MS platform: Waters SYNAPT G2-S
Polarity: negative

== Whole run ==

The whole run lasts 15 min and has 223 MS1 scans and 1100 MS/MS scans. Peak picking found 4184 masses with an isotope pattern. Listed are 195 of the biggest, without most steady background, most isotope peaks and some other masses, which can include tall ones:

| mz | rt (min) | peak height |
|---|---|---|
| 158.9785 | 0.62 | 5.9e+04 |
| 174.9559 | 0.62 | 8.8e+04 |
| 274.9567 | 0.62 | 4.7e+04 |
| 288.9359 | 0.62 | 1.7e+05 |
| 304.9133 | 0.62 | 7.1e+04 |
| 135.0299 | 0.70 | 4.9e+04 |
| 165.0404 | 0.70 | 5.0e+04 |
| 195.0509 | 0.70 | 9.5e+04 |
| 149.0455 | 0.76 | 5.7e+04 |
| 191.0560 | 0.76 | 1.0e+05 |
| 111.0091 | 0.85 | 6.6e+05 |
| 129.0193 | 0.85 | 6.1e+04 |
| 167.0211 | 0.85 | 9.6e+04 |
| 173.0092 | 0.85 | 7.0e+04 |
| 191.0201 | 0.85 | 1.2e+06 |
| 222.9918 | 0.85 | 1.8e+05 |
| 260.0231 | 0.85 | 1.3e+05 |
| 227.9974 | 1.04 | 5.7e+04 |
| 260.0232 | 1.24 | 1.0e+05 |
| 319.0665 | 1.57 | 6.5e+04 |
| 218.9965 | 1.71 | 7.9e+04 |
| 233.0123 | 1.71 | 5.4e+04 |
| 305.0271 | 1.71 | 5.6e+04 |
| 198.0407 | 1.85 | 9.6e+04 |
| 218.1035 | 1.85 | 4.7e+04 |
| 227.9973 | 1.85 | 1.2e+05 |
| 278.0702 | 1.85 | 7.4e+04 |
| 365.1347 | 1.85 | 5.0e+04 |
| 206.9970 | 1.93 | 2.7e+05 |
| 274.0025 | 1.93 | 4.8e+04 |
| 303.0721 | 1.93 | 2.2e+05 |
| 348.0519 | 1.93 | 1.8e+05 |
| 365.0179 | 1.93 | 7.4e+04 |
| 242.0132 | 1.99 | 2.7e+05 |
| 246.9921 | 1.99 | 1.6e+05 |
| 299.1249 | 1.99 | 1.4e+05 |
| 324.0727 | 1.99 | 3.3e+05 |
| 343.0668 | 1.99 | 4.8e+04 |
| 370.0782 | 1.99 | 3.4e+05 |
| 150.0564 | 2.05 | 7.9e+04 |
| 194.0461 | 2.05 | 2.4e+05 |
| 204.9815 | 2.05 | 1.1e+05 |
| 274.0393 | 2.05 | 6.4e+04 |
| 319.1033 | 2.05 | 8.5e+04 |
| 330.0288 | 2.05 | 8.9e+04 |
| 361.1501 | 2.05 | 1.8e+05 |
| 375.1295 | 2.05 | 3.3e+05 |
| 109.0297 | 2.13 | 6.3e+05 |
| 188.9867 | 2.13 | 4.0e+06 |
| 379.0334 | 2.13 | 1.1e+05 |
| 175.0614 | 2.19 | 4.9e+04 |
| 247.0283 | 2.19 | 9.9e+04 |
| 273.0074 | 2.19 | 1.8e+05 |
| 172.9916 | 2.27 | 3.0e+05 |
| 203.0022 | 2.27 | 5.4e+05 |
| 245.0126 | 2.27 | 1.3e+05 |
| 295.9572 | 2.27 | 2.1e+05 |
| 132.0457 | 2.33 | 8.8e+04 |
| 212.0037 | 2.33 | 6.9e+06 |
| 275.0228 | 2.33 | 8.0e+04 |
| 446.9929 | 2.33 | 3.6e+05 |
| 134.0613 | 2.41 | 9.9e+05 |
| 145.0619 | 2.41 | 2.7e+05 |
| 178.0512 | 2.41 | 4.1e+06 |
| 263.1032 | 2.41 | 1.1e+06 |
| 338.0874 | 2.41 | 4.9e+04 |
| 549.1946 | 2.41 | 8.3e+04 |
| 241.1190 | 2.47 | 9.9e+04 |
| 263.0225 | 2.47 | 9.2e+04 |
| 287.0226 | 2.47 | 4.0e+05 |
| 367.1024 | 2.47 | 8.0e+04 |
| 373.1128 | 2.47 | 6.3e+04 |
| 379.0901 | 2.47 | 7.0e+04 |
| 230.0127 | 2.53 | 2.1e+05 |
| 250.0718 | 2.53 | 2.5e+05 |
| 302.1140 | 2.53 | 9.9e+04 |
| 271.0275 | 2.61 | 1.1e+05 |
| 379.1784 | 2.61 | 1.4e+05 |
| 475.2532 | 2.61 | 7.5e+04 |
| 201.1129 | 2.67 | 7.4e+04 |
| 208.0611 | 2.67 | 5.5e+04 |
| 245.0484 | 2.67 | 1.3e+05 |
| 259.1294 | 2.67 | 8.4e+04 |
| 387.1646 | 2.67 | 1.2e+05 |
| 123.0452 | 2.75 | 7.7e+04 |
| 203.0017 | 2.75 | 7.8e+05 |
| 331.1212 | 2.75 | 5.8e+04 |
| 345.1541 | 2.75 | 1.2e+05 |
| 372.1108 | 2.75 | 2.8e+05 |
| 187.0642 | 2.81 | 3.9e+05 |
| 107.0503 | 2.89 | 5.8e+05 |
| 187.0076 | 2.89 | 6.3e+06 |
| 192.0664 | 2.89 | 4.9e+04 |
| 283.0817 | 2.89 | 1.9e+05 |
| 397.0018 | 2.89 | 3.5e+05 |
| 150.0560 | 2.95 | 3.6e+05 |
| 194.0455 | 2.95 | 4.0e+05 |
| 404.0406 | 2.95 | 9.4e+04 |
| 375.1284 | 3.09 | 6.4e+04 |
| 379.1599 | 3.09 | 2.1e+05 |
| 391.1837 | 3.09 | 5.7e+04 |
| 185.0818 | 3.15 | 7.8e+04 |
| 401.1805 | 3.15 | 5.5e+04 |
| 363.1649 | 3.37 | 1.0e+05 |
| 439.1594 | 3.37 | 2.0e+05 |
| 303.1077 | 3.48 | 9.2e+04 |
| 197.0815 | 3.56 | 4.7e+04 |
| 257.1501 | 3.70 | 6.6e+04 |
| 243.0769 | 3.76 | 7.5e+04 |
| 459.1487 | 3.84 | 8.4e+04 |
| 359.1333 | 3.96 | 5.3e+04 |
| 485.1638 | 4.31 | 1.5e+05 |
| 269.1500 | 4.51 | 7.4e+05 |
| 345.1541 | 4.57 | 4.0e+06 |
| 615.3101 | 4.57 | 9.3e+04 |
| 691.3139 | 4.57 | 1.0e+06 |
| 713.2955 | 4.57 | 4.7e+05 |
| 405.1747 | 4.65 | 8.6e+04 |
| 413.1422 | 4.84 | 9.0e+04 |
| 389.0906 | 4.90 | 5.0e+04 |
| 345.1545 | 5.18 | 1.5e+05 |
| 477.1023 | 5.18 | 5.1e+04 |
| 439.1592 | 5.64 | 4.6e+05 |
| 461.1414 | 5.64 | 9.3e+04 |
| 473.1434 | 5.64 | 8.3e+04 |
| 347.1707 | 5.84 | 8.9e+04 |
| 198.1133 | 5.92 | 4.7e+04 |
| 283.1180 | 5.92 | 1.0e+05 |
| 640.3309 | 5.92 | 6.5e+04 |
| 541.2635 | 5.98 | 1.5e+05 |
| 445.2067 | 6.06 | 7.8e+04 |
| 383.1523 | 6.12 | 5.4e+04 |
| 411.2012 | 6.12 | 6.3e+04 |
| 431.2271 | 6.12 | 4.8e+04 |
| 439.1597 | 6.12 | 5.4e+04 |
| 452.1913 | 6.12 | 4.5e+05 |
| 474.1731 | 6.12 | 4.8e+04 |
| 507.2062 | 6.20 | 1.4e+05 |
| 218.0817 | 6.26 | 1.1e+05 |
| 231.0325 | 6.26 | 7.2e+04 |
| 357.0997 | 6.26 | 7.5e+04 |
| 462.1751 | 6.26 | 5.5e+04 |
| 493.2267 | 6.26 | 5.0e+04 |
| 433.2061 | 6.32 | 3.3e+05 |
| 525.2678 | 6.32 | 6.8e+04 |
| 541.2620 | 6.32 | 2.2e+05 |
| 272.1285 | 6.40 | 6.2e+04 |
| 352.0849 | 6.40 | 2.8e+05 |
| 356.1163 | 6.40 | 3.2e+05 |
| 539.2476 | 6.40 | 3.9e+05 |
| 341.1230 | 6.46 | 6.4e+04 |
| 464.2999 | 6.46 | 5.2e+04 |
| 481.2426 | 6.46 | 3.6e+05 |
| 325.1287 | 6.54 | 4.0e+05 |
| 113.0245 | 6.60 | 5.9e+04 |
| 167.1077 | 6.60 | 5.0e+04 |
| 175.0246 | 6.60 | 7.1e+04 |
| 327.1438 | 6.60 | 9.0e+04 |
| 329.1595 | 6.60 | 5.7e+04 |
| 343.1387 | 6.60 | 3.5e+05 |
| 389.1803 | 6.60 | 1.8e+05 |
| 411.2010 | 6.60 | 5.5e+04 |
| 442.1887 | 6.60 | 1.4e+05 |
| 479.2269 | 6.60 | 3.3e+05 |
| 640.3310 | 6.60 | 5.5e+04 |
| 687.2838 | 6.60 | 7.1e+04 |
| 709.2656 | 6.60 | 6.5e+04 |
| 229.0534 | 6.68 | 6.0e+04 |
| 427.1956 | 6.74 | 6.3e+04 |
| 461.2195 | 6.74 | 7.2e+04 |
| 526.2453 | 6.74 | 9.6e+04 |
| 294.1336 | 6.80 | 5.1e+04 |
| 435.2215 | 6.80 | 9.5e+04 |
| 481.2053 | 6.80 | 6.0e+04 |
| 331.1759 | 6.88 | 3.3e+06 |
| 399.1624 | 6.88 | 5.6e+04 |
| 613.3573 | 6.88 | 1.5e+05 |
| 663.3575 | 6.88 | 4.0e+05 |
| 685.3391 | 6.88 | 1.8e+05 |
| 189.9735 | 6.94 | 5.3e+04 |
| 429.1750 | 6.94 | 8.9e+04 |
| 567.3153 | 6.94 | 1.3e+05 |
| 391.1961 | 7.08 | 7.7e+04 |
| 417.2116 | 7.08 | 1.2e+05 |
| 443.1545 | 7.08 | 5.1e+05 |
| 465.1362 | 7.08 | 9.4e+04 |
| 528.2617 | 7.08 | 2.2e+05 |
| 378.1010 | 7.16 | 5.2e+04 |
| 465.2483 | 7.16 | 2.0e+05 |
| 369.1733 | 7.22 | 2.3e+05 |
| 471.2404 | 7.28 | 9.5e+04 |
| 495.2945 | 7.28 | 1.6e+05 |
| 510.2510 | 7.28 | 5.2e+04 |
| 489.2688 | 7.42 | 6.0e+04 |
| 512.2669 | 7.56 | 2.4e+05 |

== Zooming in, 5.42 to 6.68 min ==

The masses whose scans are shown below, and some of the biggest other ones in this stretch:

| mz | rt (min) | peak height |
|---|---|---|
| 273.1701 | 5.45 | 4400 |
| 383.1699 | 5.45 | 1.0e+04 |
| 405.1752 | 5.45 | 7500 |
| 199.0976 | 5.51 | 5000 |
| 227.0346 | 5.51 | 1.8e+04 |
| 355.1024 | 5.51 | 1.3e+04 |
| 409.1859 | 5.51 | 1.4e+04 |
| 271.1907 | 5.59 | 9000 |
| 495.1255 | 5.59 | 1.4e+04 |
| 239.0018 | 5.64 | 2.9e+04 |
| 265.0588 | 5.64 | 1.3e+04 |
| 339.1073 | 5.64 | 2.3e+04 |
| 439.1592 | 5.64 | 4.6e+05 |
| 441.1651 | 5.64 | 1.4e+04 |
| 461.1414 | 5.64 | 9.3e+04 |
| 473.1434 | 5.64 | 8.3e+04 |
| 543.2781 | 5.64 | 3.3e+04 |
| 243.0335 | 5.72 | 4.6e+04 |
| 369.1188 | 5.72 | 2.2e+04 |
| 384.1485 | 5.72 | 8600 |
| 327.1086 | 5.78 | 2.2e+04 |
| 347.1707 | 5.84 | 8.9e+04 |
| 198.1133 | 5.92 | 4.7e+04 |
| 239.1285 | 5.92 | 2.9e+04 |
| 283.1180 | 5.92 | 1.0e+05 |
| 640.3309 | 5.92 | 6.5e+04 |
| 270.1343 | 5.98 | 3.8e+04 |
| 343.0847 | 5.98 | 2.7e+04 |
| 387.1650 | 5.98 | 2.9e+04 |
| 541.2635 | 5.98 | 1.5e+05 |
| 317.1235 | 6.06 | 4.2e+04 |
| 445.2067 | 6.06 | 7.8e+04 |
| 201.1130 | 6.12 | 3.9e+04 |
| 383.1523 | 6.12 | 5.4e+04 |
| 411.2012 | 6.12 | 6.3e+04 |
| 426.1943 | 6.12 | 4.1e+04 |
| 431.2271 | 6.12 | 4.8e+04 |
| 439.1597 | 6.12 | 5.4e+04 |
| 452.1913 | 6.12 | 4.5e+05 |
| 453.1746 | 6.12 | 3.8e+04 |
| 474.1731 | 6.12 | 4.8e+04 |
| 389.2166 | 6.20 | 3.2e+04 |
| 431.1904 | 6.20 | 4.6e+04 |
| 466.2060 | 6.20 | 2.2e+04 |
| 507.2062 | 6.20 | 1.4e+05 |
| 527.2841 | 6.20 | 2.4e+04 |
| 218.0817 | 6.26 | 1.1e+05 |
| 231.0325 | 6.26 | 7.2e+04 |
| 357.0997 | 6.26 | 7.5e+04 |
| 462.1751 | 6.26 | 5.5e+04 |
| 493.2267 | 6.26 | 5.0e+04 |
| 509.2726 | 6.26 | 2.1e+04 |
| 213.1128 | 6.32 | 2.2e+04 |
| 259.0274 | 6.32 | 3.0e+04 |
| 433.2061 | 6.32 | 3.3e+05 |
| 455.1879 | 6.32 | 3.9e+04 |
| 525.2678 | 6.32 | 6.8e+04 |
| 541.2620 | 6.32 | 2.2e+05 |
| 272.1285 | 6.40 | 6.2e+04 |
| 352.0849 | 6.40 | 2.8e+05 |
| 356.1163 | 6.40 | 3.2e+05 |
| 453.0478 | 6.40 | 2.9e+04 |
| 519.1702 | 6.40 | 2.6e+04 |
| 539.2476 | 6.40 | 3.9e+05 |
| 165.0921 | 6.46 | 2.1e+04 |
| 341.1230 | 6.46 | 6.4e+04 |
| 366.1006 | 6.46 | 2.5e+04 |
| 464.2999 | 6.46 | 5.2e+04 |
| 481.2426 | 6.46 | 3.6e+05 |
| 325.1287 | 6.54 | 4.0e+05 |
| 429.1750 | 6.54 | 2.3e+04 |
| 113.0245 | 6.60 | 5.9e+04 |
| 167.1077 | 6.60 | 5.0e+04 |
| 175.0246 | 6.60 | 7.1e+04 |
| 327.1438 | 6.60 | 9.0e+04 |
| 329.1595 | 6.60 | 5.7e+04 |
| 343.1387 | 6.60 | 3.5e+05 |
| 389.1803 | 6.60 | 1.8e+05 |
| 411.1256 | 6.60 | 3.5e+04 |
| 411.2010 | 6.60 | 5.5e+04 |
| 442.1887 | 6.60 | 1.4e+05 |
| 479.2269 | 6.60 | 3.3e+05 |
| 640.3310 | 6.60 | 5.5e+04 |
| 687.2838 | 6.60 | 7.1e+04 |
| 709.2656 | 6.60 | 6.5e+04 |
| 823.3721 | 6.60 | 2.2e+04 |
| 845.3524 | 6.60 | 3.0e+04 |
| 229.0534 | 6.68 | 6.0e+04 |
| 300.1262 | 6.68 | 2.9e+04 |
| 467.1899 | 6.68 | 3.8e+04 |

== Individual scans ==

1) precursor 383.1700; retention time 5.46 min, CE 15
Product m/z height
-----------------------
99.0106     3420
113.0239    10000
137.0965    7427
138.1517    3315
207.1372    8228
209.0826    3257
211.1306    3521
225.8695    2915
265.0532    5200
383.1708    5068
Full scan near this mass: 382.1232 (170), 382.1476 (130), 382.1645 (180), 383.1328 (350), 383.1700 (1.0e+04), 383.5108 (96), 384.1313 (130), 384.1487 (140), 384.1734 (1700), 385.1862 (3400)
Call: Best ion formula, uncertain: C19H27O8-. Much of the strong signal is not assigned to this ion.

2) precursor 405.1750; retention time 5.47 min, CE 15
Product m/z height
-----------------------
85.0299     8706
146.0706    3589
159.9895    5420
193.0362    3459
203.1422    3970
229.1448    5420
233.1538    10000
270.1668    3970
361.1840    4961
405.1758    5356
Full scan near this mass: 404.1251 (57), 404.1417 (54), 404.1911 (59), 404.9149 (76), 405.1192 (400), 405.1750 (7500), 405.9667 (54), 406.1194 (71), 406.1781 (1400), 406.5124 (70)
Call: Mass differences fit CO2 to 361.1840, C6H8O6 to 229.1448.

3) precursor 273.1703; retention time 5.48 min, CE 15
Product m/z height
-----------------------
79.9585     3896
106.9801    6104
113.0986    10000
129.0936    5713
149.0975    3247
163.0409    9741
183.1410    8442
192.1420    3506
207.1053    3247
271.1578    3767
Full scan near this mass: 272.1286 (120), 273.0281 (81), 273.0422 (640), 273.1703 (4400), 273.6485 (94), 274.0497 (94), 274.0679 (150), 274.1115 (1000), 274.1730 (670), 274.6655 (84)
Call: The ion is C14H25O5-. This scan alone may not settle the call. Much of the strong signal is not assigned to this ion.

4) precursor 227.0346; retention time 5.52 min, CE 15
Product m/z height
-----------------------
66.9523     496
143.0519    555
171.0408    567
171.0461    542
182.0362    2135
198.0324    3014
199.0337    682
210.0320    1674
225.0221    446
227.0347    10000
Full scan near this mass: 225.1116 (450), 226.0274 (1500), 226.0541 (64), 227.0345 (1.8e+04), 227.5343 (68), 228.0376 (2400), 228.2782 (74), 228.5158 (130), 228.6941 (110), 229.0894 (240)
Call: Likely formula C13H8O4 ([M-H]-, ion C13H7O4-). Confidence 0.90.
Assigned peaks: 171.0461 = C11H7O2- loss of C2O2 | 227.0347 = precursor
Possible structures for C13H8O4 [M-H]- (probability): 1,7-dihydroxyxanthen-9-one, O=c1c2cc(O)ccc2oc2cccc(O)c12 0.09 | 2,3,7-trihydroxyfluoren-9-one, O=C1c2cc(O)ccc2-c2cc(O)c(O)cc21 0.06 | Urolithin, O=c1oc2cc(O)ccc2c2ccc(O)cc12 0.05 | 3,6-dihydroxy-9H-xanthen-9-one, O=c1c2ccc(O)cc2oc2cc(O)ccc12 0.03 | none of these 0.77

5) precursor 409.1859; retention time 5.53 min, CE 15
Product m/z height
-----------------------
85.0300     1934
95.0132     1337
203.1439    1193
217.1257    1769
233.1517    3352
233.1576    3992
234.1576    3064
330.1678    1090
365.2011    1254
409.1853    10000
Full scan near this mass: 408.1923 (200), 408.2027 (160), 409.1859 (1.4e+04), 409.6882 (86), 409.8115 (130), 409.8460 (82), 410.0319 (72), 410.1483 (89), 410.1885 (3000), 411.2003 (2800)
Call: Best ion formula, uncertain: C21H29O8-.

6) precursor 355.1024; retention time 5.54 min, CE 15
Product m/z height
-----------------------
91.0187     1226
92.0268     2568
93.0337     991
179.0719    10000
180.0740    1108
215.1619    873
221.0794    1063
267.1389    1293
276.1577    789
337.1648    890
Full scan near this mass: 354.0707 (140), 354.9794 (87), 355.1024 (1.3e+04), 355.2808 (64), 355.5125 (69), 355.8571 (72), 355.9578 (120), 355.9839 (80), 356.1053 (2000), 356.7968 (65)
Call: Best ion formula, uncertain: C16H19O9-. Confidence 0.78.
Assigned peaks: 93.0337 = C6H5O- | 179.0719 = C10H11O3- loss of C6H8O6

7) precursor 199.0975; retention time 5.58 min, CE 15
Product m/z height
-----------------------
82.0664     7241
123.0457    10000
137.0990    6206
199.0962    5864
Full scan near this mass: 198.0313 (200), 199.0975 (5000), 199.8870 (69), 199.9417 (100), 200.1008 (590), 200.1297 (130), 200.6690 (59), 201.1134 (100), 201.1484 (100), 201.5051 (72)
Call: Best ion formula, uncertain: C10H15O4-. This scan alone may not settle the call.

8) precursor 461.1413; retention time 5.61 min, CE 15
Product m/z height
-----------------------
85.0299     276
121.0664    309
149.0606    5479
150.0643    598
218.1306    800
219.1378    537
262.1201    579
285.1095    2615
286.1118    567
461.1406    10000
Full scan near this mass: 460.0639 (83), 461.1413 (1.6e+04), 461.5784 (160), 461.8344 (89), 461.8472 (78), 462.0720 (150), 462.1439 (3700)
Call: Tentatively gamma-CEHC glucuronide, Cc1c(OC2OC(C(=O)O)C(O)C(O)C2O)cc2c(c1C)OC(C)(CCC(=O)O)CC2 or a related isomer (C21H28O10, [M+Na-2H]-). This ion alone may not settle the call. Confidence 0.50.
Assigned peaks: 85.0299 = C4H5O2- | 121.0664 = C8H9O- | 149.0606 = C9H9O2- | 285.1095 = C15H18NaO4- loss of C6H8O6 | 461.1406 = precursor

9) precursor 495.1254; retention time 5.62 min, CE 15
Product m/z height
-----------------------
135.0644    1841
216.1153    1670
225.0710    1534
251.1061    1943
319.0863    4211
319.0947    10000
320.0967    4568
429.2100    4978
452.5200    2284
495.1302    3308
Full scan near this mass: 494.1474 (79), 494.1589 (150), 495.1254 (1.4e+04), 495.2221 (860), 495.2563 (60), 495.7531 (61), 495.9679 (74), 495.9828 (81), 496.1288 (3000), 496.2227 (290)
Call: Best ion formula, uncertain: C24H24NaO10-. This ion alone may not settle the call.

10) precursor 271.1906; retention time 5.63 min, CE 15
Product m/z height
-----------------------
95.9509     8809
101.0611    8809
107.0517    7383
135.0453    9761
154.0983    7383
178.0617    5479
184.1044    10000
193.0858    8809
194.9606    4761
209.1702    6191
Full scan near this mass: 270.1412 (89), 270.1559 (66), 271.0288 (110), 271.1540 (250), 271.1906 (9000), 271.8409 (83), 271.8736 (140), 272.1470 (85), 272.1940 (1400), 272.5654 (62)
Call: Best ion formula, uncertain: C15H27O4-. This scan alone may not settle the call. Much of the strong signal is not assigned to this ion.

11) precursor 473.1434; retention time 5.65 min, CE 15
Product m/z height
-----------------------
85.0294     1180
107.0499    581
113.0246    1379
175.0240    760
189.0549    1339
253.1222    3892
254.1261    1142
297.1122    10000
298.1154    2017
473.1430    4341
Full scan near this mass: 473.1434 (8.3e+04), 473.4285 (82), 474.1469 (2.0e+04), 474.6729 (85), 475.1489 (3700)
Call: Likely formula C24H26O10 ([M-H]-, ion C24H25O10-). Confidence 0.79.
Assigned peaks: 85.0294 = C4H5O2- | 107.0499 = C7H7O- | 113.0246 = C5H5O3- | 175.0240 = C6H7O6- | 189.0549 = C11H9O3- | 253.1222 = C17H17O2- | 297.1122 = C18H17O4- loss of C6H8O6 | 473.1430 = precursor
Possible structures for C24H26O10 [M-H]- (probability): Enterolactone 3''-glucuronide, O=C1OCC(Cc2cccc(OC3OC(C(=O)O)C(O)C(O)C3O)c2)C1Cc1cccc(O)c1 0.34 | Enterolactone 3'-glucuronide, O=C1OCC(Cc2cccc(O)c2)C1Cc1cccc(OC2OC(C(=O)O)C(O)C(O)C2O)c1 0.19 | none of these 0.47

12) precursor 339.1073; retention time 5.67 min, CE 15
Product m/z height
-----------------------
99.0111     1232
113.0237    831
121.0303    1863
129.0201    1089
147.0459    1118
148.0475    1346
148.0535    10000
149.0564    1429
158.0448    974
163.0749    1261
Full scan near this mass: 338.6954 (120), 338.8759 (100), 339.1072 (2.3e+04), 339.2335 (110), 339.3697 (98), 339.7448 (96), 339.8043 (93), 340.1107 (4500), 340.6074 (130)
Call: Likely formula C16H20O8 ([M-H]-, ion C16H19O8-). Confidence 0.77.
Assigned peaks: 113.0237 = C5H5O3- | 121.0303 = C7H5O2- | 129.0201 = C5H5O4- | 147.0459 = C9H7O2- loss of C7H12O6
Possible structures for C16H20O8 [M-H]- (probability): isoeugenol-O-glucuronide, CC=Cc1ccc(OC2OC(C(=O)O)C(O)C(O)C2O)c(OC)c1 0.10 | none of these 0.90

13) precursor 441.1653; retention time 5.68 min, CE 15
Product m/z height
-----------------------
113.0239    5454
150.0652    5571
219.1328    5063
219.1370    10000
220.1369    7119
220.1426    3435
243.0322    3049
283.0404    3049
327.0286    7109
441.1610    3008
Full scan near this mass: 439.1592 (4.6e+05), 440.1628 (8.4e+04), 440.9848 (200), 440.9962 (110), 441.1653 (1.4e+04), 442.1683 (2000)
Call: No annotation.

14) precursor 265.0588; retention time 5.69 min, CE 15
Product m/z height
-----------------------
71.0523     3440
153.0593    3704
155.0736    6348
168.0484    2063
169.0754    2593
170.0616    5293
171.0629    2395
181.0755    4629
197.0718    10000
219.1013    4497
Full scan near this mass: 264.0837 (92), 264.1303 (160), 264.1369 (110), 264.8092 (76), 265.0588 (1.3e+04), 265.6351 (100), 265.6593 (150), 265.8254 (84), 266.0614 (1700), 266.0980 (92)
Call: The ion is C13H10N2NaO3-. This ion alone may not settle the call.

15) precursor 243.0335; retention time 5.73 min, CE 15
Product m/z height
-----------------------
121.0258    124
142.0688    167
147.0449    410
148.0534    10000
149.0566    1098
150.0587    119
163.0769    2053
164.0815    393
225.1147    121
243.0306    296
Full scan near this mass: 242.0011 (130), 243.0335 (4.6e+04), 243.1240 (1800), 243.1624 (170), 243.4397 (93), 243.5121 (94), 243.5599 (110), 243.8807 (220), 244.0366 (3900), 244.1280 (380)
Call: Likely eugenol sulfate, C=CCc1ccc(OS(=O)(=O)O)c(OC)c1 (C10H12O5S, [M-H]-). Confidence 0.72. Likely class: Organic sulfuric acids and derivatives.
Assigned peaks: 147.0449 = C9H7O2- loss of CH4O3S | 163.0769 = C10H11O2- from *Oc1ccc(CC=C)cc1OC | 243.0306 = precursor
Possible structures for C10H12O5S [M-H]- (probability): eugenol sulfate, C=CCc1ccc(OS(=O)(=O)O)c(OC)c1 0.72 | none of these 0.28

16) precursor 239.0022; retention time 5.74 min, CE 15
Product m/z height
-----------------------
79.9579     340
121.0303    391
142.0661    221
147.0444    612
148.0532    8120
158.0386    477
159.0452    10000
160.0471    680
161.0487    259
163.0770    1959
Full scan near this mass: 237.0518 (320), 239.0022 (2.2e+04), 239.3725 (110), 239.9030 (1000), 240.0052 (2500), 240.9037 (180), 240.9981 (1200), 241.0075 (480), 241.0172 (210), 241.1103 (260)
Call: Likely formula C10H8O5S ([M-H]-, ion C10H7O5S-). Much of the strong signal is not assigned to this ion.

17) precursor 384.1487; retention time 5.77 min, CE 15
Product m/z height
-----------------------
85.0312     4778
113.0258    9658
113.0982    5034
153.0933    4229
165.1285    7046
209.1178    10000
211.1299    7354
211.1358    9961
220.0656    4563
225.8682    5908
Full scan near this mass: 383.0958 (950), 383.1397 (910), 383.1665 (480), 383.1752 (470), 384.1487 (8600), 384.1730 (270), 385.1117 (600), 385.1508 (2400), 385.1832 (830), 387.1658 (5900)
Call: Not annotated.

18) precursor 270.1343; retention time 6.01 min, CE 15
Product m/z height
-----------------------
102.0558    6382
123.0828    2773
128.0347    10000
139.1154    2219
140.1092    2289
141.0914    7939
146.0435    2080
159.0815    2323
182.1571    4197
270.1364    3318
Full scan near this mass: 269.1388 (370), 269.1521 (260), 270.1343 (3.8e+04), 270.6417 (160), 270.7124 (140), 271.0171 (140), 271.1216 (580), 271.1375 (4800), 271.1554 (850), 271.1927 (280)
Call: Best ion formula, uncertain: C13H20NO5-. Confidence 0.60.
Assigned peaks: 102.0558 = C4H8NO2- loss of C9H12O3 | 123.0828 = C8H11O- loss of C5H9NO4 | 128.0347 = C5H6NO3- loss of C8H14O2 | 140.1092 = C8H14NO- loss of C5H6O4 | 141.0914 = C8H13O2- loss of C5H7NO3 | 159.0815 = C11H11O- | 270.1364 = precursor

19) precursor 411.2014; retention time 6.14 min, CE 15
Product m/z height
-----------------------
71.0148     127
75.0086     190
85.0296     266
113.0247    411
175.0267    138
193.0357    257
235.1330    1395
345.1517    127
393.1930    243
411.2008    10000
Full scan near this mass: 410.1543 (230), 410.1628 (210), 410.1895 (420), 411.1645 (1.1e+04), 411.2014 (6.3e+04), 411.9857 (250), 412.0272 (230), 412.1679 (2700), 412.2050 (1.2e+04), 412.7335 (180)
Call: The ion is C21H31O8-. Confidence 1.00.
Assigned peaks: 71.0148 = C3H3O2- | 75.0086 = C2H3O3- | 85.0296 = C4H5O2- | 113.0247 = C5H5O3- | 193.0357 = C6H9O7- | 235.1330 = C14H19O3- loss of C7H12O5 | 393.1930 = C21H29O7- loss of H2O | 411.2008 = precursor

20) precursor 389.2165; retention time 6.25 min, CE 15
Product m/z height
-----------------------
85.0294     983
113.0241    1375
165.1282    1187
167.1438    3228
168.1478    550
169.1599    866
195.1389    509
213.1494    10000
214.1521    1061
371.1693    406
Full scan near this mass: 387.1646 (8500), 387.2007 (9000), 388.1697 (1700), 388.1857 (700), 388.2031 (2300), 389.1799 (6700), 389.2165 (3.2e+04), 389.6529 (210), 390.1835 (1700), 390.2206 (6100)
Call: Best ion formula, uncertain: C19H33O8-. Confidence 0.54.
Assigned peaks: 85.0294 = C4H5O2- | 113.0241 = C5H5O3- | 165.1282 = C11H17O- | 167.1438 = C11H19O- | 169.1599 = C11H21O- | 195.1389 = C12H19O2- loss of C7H14O6 | 213.1494 = C12H21O3- loss of C7H12O5

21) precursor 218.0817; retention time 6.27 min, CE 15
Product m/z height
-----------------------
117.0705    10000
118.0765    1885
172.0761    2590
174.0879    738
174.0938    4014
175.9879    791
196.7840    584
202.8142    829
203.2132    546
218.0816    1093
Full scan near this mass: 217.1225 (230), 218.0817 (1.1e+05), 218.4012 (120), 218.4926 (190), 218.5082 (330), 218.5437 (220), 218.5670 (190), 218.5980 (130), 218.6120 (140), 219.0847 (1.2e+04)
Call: The ion is C12H12NO3-. Confidence 0.91.
Assigned peaks: 117.0705 = C9H9- loss of C3H3NO3 | 172.0761 = C11H10NO- loss of CH2O2 | 174.0938 = C11H12NO- loss of CO2 | 218.0816 = precursor

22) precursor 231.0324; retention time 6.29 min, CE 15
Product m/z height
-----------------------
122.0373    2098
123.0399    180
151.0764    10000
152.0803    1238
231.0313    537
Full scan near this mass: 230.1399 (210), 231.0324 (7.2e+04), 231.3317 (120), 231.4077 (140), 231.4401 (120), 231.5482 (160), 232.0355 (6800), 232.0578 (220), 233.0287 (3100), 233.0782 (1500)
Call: Best ion formula, uncertain: C9H11O5S-. This ion alone may not settle the call. Confidence 0.69.
Assigned peaks: 151.0764 = C9H11O2- loss of SO3 | 231.0313 = precursor

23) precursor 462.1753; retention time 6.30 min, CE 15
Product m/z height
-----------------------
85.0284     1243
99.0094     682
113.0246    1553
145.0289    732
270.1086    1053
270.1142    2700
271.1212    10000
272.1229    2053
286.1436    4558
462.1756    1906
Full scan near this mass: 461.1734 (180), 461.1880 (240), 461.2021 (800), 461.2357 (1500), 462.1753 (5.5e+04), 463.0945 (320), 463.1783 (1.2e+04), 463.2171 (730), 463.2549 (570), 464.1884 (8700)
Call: Best ion formula, uncertain: C23H28NO9-. Confidence 0.59.
Assigned peaks: 85.0284 = C4H5O2- | 99.0094 = C4H3O3- | 113.0246 = C5H5O3- | 145.0289 = C9H5O2- | 270.1142 = C16H16NO3- loss of C7H12O6 | 286.1436 = C17H20NO3- loss of C6H8O6 | 462.1756 = precursor

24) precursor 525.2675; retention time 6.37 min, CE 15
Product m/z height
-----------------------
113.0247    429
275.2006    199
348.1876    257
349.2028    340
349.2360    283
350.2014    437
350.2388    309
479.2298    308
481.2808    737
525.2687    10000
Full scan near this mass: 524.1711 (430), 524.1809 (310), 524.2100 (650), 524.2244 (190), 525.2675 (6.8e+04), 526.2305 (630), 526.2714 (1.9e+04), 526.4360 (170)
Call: Best ion formula, uncertain: C27H41O10-. This scan alone may not settle the call. Confidence 0.78.
Assigned peaks: 113.0247 = C5H5O3- | 275.2006 = C18H27O2- | 349.2028 = C20H29O5- loss of C7H12O5 | 349.2360 = C21H33O4- loss of C6H8O6 | 479.2298 = C25H35O9- loss of C2H6O | 481.2808 = C26H41O8- loss of CO2 | 525.2687 = precursor

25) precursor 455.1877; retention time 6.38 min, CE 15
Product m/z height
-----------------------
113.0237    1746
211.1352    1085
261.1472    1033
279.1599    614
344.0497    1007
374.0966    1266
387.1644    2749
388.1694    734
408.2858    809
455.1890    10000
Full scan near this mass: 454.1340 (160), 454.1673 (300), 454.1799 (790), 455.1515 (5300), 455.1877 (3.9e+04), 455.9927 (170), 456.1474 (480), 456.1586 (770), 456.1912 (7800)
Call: Likely formula C20H34O10 ([M+Na-2H]-, ion C20H32NaO10-). This ion alone may not settle the call. Confidence 0.88.
Assigned peaks: 113.0237 = C5H5O3- | 211.1352 = C12H19O3- | 261.1472 = C14H22NaO3- loss of C6H10O7 | 455.1890 = precursor

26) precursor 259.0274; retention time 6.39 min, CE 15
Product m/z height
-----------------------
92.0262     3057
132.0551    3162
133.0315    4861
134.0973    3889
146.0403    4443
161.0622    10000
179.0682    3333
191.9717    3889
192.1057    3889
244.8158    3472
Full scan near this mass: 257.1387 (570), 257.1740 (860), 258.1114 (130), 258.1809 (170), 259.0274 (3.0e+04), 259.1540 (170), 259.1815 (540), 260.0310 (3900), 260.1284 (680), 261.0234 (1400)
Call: Best ion formula, uncertain: C10H11O6S-. This scan alone may not settle the call.

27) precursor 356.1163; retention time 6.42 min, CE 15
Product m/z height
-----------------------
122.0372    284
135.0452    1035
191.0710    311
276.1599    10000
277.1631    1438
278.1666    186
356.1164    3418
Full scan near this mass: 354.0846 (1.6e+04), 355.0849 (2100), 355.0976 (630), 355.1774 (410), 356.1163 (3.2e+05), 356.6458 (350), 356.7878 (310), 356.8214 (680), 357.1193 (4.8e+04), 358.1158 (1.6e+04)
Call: Likely formula C16H23NO6S ([M-H]-, ion C16H22NO6S-). Confidence 0.82.
Assigned peaks: 135.0452 = C8H7O2- | 276.1599 = C16H22NO3- loss of SO3 | 356.1164 = precursor
Possible structures for C16H23NO6S [M-H]- (probability): Desmethyltetrahydropiperine sulfate, O=C(CCCCc1ccc(O)c(OS(=O)(=O)O)c1)N1CCCCC1 0.46 | none of these 0.54

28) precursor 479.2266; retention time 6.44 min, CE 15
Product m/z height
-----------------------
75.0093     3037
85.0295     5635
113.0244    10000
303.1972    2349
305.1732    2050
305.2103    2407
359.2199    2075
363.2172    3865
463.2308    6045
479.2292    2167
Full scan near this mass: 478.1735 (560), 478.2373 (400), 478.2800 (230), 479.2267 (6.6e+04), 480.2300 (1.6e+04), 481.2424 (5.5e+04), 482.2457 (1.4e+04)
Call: Likely formula C25H36O9 ([M-H]-, ion C25H35O9-). Confidence 0.72.
Assigned peaks: 75.0093 = C2H3O3- | 85.0295 = C4H5O2- | 113.0244 = C5H5O3- | 303.1972 = C19H27O3- loss of C6H8O6 | 305.2103 = C19H29O3- loss of C6H6O6 | 359.2199 = C22H31O4- loss of C3H4O5 | 363.2172 = C21H31O5- loss of C4H4O4 | 479.2292 = precursor

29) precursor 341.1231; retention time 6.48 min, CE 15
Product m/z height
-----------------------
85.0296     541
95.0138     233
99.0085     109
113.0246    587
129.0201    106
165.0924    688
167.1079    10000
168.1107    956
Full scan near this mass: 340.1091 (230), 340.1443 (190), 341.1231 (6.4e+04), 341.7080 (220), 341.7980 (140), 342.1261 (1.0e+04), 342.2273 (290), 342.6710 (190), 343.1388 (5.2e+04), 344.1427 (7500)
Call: Best ion formula, uncertain: C16H21O8-. This scan alone may not settle the call. Confidence 0.83.
Assigned peaks: 85.0296 = C4H5O2- | 113.0246 = C5H5O3- | 165.0924 = C10H13O2- loss of C6H8O6 | 167.1079 = C10H15O2- loss of C6H6O6

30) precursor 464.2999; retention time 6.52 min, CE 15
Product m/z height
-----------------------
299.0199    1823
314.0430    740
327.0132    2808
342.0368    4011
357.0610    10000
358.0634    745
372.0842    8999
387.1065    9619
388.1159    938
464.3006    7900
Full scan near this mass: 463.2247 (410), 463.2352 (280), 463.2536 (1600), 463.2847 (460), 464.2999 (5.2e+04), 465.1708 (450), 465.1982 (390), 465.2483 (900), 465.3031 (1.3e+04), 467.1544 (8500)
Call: Best ion formula, uncertain: C26H42NO6-. This scan alone may not settle the call. Much of the strong signal is not assigned to this ion.

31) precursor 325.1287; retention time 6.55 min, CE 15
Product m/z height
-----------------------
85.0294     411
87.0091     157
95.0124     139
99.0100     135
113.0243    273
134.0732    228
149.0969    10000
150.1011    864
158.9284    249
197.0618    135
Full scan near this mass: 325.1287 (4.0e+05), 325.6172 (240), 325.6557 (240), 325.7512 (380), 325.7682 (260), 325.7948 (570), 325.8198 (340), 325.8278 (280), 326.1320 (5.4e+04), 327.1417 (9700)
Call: Likely formula C16H22O7 ([M-H]-, ion C16H21O7-). Confidence 0.89.
Assigned peaks: 85.0294 = C4H5O2- | 149.0969 = C10H13O- loss of C6H8O6

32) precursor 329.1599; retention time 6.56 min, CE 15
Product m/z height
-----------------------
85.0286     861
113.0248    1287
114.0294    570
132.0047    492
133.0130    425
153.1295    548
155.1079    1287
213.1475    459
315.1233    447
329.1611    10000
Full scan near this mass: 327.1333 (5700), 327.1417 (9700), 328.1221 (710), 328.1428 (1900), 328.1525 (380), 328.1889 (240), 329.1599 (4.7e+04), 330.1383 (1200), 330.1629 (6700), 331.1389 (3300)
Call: Best ion formula, uncertain: C16H25O7-.

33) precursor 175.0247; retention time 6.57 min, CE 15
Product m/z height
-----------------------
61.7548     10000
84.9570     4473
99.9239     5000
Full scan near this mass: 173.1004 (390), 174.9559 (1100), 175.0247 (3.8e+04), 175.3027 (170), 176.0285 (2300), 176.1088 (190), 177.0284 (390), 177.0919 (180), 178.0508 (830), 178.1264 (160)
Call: The ion is C6H7O6-. This scan alone may not settle the call. Much of the strong signal is not assigned to this ion.

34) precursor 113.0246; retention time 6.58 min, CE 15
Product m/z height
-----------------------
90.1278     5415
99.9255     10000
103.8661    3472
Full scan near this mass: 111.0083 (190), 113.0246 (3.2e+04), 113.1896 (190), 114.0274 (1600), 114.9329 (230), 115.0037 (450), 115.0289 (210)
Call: Comes out with scan 28, which has this ion among its fragments, so it may be a piece broken off in the ion source. From this scan alone: Best ion formula, uncertain: C5H5O3-. Much of the strong signal is not assigned to this ion.

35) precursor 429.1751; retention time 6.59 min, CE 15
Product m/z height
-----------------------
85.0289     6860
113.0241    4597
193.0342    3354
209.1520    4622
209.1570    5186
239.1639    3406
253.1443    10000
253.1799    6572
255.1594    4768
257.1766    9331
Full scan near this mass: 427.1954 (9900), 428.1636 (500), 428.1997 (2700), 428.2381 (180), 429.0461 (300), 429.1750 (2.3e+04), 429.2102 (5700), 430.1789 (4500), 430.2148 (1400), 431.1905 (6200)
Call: Best ion formula, uncertain: C20H29O10-. Confidence 0.53.
Assigned peaks: 85.0289 = C4H5O2- | 113.0241 = C5H5O3- | 193.0342 = C6H9O7- | 239.1639 = C14H23O3- loss of C6H6O7 | 253.1443 = C14H21O4- loss of C6H8O6 | 253.1799 = C15H25O3- loss of C5H4O7 | 255.1594 = C14H23O4- loss of C6H6O6 | 257.1766 = C14H25O4- loss of C6H4O6

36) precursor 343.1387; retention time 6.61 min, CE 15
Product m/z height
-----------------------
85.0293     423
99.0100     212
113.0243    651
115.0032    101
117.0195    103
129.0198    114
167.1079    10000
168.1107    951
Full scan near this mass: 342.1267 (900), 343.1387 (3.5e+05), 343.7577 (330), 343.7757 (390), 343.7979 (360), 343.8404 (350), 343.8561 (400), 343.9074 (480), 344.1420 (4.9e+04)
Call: Likely formula C16H24O8 ([M-H]-, ion C16H23O8-). This scan alone may not settle the call. Confidence 0.93.
Assigned peaks: 85.0293 = C4H5O2- | 113.0243 = C5H5O3- | 167.1079 = C10H15O2- loss of C6H8O6

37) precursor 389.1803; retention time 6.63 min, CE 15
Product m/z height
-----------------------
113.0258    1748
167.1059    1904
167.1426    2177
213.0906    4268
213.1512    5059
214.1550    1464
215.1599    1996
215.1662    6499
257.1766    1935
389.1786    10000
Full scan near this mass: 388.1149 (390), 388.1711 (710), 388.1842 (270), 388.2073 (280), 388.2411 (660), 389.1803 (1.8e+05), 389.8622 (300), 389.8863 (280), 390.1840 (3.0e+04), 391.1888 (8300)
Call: Best ion formula, uncertain: C18H29O9-. This ion alone may not settle the call.

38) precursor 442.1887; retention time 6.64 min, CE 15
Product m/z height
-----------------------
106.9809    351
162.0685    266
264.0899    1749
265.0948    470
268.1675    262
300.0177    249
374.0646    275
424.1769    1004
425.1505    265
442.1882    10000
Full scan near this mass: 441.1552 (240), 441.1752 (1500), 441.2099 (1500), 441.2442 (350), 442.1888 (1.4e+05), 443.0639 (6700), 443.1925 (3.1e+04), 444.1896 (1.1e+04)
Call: Mass differences fit H2O to 424.1769. Formula candidates: C21H32NO7S- 0.59. The first would be C21H33NO7S as [M-H]-. If C21H32NO7S-: fragments: 424.1769 C21H30NO6S-, 300.0177 C11H10NO7S-, 106.9809 C2H3O3S-.

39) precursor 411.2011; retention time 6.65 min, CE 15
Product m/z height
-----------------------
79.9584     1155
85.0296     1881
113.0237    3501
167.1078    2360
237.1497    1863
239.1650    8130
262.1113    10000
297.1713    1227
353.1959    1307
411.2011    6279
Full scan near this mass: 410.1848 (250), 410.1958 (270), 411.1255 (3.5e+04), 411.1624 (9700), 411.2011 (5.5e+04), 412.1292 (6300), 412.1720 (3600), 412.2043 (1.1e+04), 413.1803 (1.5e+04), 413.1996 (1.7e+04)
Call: Best ion formula, uncertain: C21H31O8-. This scan alone may not settle the call. Confidence 0.82.
Assigned peaks: 85.0296 = C4H5O2- | 113.0237 = C5H5O3- | 167.1078 = C10H15O2- | 237.1497 = C14H21O3- loss of C7H10O5 | 239.1650 = C14H23O3- loss of C7H8O5 | 297.1713 = C16H25O5- loss of C5H6O3 | 353.1959 = C19H29O6- loss of C2H2O2 | 411.2011 = precursor

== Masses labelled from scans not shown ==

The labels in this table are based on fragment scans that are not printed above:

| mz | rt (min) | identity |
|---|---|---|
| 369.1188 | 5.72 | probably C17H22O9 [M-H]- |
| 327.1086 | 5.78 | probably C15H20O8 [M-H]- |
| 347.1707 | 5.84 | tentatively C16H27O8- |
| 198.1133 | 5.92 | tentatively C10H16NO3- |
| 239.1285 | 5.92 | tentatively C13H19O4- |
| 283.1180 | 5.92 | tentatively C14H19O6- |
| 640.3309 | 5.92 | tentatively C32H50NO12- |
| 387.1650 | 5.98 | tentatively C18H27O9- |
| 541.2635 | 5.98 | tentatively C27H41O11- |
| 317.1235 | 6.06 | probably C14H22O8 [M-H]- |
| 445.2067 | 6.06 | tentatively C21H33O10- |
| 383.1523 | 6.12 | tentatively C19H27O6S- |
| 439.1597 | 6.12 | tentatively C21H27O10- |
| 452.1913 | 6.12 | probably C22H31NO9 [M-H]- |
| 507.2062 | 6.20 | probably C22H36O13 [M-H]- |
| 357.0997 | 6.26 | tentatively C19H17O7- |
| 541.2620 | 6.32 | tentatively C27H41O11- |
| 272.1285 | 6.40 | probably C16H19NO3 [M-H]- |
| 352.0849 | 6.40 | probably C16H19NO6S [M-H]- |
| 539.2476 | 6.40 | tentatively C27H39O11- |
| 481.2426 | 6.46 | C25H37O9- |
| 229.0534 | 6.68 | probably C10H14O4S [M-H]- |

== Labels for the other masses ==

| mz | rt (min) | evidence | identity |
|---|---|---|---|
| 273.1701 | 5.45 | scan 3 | probably C14H25O5- (the spectrum may be mixed) |
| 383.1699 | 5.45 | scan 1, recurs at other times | tentatively C19H27O8- (the spectrum may be mixed) (perhaps background, or a peak's tail) |
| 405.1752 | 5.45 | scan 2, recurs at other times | not assigned (perhaps background, or a peak's tail) |
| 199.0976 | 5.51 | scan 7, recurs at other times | tentatively C10H15O4- (perhaps background, or a peak's tail) |
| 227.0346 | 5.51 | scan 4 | probably C13H8O4 [M-H]- |
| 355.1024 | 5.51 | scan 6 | tentatively C16H19O9- |
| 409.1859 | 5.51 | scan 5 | tentatively C21H29O8- |
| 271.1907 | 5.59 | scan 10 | tentatively C15H27O4- (the spectrum may be mixed) |
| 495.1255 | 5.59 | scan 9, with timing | probably [M+Na-2H]- of the molecule that gives 473.1434 (C24H26O10) |
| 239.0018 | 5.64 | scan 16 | probably C10H8O5S [M-H]- (the spectrum may be mixed) |
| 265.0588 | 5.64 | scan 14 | probably C13H10N2NaO3- |
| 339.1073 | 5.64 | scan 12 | probably C16H20O8 [M-H]- |
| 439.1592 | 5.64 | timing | probably [M-H]- of the molecule that gives 461.1414 (tentatively gamma-CEHC glucuronide or an isomer) |
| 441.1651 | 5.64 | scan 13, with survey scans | probably an isotope peak of 439.1592 |
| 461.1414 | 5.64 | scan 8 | tentatively gamma-CEHC glucuronide or an isomer, C21H28O10 [M+Na-2H]- |
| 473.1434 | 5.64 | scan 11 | probably C24H26O10 [M-H]- |
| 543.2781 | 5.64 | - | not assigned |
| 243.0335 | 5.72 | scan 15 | likely eugenol sulfate, C10H12O5S [M-H]- |
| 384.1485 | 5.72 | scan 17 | not assigned |
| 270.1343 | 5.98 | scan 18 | tentatively C13H20NO5- |
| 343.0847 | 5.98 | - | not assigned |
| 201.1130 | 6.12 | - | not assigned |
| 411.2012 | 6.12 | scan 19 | C21H31O8- |
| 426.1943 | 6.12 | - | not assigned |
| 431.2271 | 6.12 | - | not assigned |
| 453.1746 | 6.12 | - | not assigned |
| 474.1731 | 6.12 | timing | probably [M+Na-2H]- of the molecule that gives 452.1913 (C22H31NO9) |
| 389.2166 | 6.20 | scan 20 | tentatively C19H33O8- |
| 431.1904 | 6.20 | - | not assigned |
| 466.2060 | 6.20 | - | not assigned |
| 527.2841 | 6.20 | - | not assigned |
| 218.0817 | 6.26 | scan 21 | C12H12NO3- |
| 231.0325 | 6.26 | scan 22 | tentatively C9H11O5S- |
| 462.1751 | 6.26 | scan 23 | tentatively C23H28NO9- |
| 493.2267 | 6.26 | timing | probably [M+CH3COO]- of the molecule that gives 455.1879 (C20H34O10) |
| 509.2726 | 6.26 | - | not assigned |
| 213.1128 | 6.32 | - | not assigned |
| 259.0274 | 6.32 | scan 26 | tentatively C10H11O6S- |
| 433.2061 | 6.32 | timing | probably [M-H]- of the molecule that gives 455.1879 (C20H34O10) |
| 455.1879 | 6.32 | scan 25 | probably C20H34O10 [M+Na-2H]- |
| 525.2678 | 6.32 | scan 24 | tentatively C27H41O10- |
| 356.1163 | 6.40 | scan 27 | probably C16H23NO6S [M-H]- |
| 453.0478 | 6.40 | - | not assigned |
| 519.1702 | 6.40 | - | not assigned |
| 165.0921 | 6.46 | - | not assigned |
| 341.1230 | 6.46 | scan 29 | tentatively C16H21O8- |
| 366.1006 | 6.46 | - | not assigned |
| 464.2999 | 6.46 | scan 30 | tentatively C26H42NO6- (the spectrum may be mixed) |
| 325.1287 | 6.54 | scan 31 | probably C16H22O7 [M-H]- |
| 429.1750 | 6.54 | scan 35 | tentatively C20H29O10- |
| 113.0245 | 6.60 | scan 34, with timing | C5H5O3-, probably an in-source fragment of the molecule that gives 479.2269 (C25H36O9) |
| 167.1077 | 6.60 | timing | probably an in-source fragment of the molecule that gives 343.1387 (C16H24O8) |
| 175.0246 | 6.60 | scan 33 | probably C6H7O6- (the spectrum may be mixed) |
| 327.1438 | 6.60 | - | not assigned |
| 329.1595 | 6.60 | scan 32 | tentatively C16H25O7- |
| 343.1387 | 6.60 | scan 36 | probably C16H24O8 [M-H]- |
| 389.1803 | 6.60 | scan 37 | tentatively C18H29O9- |
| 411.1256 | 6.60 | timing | probably [M-H+HCOONa]- of the molecule that gives 343.1387 (C16H24O8) |
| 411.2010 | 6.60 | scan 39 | tentatively C21H31O8- |
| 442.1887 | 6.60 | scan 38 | not assigned |
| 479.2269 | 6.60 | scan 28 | probably C25H36O9 [M-H]- |
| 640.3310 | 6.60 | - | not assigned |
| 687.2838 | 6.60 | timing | probably [2M-H]- of the molecule that gives 343.1387 (C16H24O8) |
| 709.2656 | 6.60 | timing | probably [2M+Na-2H]- of the molecule that gives 343.1387 (C16H24O8) |
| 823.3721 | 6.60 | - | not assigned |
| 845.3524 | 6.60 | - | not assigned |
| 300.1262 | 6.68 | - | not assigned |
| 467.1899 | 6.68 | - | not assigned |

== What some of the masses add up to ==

- At 5.64 min, 2 masses probably come from one molecule, tentatively gamma-CEHC glucuronide or an isomer (C21H28O10): 461.1414 [M+Na-2H]- and 439.1592 [M-H]-.
- At 5.64 min, 2 masses probably come from one molecule, C24H26O10: 473.1434 [M-H]- and 495.1255 [M+Na-2H]-.
- At 6.12 min, 2 masses probably come from one molecule, C22H31NO9: 452.1913 [M-H]- and 474.1731 [M+Na-2H]-.
- At 6.32 min, 3 masses probably come from one molecule, C20H34O10: 455.1879 [M+Na-2H]-, 433.2061 [M-H]- and 493.2267 [M+CH3COO]-.
- At 6.60 min, 5 masses probably come from one molecule, C16H24O8: 343.1387 [M-H]-, 411.1256 [M-H+HCOONa]-, 687.2838 [2M-H]-, 709.2656 [2M+Na-2H]- and 167.1077 fragment.
- At 6.60 min, 2 masses probably come from one molecule, C25H36O9: 479.2269 [M-H]- and 113.0245 fragment.